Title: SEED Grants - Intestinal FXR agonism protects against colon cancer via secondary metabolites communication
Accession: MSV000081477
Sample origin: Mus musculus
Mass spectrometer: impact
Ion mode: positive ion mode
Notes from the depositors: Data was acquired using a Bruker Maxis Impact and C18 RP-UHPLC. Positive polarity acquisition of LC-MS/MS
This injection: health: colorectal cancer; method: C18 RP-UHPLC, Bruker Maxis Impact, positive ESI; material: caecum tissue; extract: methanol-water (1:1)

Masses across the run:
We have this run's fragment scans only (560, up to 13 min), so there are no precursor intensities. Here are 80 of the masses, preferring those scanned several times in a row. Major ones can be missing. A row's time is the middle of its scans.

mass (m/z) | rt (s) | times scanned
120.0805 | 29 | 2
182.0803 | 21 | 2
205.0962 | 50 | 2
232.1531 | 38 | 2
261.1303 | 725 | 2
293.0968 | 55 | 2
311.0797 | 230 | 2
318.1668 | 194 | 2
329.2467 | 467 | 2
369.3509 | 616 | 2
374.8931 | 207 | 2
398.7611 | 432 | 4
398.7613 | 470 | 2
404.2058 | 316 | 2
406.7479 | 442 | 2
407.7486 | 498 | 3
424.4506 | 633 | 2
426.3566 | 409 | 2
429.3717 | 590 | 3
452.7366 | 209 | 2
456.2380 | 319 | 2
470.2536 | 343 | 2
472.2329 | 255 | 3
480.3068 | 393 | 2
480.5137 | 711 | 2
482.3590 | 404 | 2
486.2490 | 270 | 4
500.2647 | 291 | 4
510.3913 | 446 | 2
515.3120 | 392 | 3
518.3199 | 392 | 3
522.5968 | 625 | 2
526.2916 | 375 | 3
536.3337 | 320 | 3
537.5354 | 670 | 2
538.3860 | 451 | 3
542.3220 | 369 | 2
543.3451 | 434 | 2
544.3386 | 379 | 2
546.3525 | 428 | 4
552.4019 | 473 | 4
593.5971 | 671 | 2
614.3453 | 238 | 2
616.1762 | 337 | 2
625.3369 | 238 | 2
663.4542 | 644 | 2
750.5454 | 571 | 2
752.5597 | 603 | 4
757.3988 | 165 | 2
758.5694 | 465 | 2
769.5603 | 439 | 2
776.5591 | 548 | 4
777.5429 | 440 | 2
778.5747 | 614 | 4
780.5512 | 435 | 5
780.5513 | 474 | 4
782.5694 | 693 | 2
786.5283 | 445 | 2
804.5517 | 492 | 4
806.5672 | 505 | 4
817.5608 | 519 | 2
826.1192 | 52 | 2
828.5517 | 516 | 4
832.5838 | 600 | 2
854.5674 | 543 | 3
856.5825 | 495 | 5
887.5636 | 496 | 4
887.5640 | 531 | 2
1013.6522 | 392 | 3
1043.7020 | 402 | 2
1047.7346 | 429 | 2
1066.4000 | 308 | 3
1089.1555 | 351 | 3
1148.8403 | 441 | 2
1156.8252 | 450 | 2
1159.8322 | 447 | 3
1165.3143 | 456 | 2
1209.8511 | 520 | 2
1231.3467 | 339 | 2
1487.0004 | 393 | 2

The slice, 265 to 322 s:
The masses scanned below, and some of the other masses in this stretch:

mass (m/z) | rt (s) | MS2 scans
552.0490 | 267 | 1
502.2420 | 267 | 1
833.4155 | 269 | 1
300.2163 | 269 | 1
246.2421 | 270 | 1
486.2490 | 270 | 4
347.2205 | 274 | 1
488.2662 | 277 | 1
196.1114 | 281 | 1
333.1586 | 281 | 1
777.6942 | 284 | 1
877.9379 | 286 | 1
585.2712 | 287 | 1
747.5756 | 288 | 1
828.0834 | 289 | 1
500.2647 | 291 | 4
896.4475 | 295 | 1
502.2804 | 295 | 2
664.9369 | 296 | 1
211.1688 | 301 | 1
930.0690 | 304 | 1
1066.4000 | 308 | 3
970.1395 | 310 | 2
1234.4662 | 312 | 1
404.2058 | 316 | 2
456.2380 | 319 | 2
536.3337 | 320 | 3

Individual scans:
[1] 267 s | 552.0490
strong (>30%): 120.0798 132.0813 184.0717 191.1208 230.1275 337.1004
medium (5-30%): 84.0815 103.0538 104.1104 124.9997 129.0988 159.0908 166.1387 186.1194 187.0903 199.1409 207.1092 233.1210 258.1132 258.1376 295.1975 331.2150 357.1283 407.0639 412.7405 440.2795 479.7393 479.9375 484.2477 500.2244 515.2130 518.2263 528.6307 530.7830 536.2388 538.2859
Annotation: By mass alone: 159.0908 C10H11N2+, 132.0813 C9H10N+, 120.0798 C8H10N+, 103.0538 C8H7+, 84.0815 C5H10N+.

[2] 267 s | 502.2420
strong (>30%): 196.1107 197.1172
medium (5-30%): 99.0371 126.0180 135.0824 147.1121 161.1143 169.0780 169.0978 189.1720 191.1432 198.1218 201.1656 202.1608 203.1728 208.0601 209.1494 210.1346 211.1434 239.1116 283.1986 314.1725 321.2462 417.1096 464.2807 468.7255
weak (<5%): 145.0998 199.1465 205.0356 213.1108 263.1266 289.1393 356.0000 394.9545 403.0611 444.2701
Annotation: By mass alone: 147.1121 C6H15N2O2+, 126.0180 C5H4NO3+.

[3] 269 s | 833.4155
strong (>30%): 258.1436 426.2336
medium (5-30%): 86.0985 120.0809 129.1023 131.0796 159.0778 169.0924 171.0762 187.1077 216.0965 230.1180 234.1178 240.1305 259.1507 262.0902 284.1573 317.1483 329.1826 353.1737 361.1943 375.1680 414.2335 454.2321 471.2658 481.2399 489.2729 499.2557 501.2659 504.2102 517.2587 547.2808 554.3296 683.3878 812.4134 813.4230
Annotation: By mass alone: 129.1023 C6H13N2O+, 120.0809 C8H10N+.

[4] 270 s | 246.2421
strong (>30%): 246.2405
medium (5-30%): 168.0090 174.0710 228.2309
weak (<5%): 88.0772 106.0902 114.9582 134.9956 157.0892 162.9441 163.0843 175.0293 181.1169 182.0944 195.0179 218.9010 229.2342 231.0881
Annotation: The ion is C14H32NO2+.

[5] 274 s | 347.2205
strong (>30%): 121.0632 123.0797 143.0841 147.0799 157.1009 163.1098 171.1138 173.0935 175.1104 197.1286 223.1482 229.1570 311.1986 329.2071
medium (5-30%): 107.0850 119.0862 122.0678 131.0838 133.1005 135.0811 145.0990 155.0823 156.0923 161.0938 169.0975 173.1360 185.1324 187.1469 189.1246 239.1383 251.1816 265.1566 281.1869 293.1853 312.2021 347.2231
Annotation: Likely formula C21H30O4 ([M+H]+, ion C21H31O4+). Some main peaks are unassigned, so the spectrum may be mixed.

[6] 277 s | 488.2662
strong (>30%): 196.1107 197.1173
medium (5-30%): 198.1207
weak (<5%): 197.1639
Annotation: Ion formula probably C27H38NO7+. This scan alone may not settle the call.
Peak formulas, by exact mass: 196.1107 C14H14N+; 197.1173 C11H17O3+

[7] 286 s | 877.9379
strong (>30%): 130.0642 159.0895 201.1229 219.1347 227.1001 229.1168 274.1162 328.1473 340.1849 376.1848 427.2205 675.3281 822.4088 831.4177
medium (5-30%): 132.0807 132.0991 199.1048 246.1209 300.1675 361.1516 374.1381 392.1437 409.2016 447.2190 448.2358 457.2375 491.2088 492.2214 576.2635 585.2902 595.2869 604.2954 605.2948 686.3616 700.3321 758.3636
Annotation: By mass alone: 132.0807 C9H10N+, 130.0642 C9H8N+.

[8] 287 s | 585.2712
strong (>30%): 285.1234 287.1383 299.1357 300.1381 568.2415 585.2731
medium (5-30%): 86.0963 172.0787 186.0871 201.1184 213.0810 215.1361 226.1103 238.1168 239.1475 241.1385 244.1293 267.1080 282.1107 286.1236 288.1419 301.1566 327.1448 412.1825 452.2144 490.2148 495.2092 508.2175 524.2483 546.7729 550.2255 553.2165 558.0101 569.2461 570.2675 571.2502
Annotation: Ion formula probably C33H37N4O6+. Class: Tetrapyrroles and derivatives.
Peak formulas, by exact mass: 86.0963 C5H12N+; 186.0871 C7H12N3O3+; 213.0810 C4H13N4O6+; 238.1168 C11H16N3O3+; 239.1475 C10H23O6+; 241.1385 C8H21N2O6+; 244.1293 C10H18N3O4+; 267.1080 C11H15N4O4+; 282.1107 C17H16NO3+; 285.1234 C16H17N2O3+; 286.1236 C20H16NO+; 287.1383 C16H19N2O3+; 301.1566 C22H21O+; 327.1448 C17H19N4O3+; 452.2144 C25H30N3O5+; 568.2415 C33H34N3O6+; 571.2502 C32H35N4O6+; 585.2731 precursor
Chance of each structure for C33H36N4O6 [M+H]+: 14% C=CC1=C(C)C(=O)NC1=Cc1[nH]c(Cc2[nH]c(C=C3N=C4OCCC4=C3C)c(C)c2CCC(=O)O)c(CCC(=O)O)c1C; 13% C=C=c1c(C)c(O)[nH]c1=Cc1[nH]c(Cc2[nH]c(C=c3[nH]c(O)c(C)c3=C=C)c(C)c2CCC(=O)O)c(CCC(=O)O)c1C; 11% Lumirubin, C=CC1=C(C)C(=Cc2[nH]c(CC3=C(CCC(=O)O)C4(C)CC=C5C(=CC4=N3)NC(=O)C5C)c(CCC(=O)O)c2C)NC1=O; 4% CC=C1C(=Cc2[nH]c(C=c3[nH]c4c(c3CCC(=O)O)CCC3=C(CC)C(=O)N=C3C=4)c(CCC(=O)O)c2C)NC(=O)C1C; 58% not listed

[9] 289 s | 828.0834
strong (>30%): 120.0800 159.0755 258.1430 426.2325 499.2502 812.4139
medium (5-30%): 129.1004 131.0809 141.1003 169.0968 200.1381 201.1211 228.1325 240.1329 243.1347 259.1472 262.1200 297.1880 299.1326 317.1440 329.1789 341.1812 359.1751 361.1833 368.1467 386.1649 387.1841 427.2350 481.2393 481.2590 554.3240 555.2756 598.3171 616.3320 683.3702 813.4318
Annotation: By mass alone: 159.0755 C6H11N2O3+, 131.0809 C5H11N2O2+, 120.0800 C8H10N+.

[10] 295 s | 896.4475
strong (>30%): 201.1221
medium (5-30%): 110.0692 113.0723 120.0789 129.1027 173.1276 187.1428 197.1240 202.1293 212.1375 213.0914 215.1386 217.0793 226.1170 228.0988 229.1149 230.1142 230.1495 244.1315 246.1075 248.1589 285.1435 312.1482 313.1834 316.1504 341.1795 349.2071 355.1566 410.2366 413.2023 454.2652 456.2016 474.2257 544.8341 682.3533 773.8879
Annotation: By mass alone: 129.1027 C6H13N2O+.

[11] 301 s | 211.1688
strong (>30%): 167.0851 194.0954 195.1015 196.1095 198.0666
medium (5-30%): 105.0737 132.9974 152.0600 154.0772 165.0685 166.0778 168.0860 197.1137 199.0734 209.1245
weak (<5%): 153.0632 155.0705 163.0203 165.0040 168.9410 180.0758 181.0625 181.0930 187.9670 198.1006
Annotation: Ion formula probably C13H23O2+. Some main peaks are unassigned, so the spectrum may be mixed.

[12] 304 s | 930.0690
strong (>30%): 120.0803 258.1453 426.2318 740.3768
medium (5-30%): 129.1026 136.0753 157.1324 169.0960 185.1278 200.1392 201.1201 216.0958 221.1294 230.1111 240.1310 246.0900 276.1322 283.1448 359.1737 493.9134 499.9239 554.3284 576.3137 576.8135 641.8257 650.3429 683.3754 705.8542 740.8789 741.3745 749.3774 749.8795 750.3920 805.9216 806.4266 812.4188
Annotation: By mass alone: 129.1026 C6H13N2O+, 120.0803 C8H10N+.

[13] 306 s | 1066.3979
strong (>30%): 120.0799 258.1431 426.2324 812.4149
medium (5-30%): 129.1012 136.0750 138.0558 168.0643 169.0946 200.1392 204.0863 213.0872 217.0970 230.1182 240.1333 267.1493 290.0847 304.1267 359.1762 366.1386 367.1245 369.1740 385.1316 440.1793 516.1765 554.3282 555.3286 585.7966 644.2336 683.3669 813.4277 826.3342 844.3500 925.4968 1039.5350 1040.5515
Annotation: By mass alone: 120.0799 C8H10N+.

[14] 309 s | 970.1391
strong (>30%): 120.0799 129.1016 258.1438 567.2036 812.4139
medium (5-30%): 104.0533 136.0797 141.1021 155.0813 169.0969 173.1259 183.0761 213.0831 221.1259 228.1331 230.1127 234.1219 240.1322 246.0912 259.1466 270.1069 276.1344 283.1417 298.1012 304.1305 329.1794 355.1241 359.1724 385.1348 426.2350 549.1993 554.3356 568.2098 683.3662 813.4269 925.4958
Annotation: By mass alone: 141.1021 C7H13N2O+, 120.0799 C8H10N+.

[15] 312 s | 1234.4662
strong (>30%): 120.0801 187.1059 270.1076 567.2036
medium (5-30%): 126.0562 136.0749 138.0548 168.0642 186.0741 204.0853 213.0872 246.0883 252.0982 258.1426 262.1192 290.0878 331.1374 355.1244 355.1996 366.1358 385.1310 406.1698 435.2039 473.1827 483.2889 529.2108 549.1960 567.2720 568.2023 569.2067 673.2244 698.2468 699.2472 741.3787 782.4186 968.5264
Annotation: By mass alone: 138.0548 C7H8NO2+, 120.0801 C8H10N+.

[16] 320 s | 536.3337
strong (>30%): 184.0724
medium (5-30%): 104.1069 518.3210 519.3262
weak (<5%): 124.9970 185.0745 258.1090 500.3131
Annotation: Likely formula C26H50NO8P ([M+H]+, ion C26H51NO8P+). Class: Glycerophospholipids.
Peak formulas, by exact mass: 104.1069 C5H14NO+; 518.3210 C26H49NO7P+

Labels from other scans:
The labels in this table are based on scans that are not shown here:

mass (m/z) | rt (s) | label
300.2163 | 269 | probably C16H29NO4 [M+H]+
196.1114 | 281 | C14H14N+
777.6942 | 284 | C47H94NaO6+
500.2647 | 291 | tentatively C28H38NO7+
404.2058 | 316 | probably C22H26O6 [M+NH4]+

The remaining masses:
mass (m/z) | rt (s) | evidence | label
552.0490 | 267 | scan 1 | not assigned
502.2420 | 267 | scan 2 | not assigned
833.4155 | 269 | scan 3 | not assigned
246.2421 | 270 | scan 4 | probably C14H32NO2+
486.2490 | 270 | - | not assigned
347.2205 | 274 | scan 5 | probably C21H30O4 [M+H]+ (the spectrum may be mixed)
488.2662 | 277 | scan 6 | tentatively C27H38NO7+
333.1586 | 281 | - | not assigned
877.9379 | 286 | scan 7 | not assigned
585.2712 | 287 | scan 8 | tentatively C33H37N4O6+
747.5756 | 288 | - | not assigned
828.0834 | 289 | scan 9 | not assigned
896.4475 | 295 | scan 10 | not assigned
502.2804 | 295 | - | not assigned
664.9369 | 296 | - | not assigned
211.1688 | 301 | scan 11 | tentatively C13H23O2+ (the spectrum may be mixed)
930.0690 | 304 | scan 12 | not assigned
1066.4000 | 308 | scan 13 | not assigned
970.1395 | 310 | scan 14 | not assigned
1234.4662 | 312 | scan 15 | not assigned
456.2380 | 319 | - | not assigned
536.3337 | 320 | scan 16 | probably C26H50NO8P [M+H]+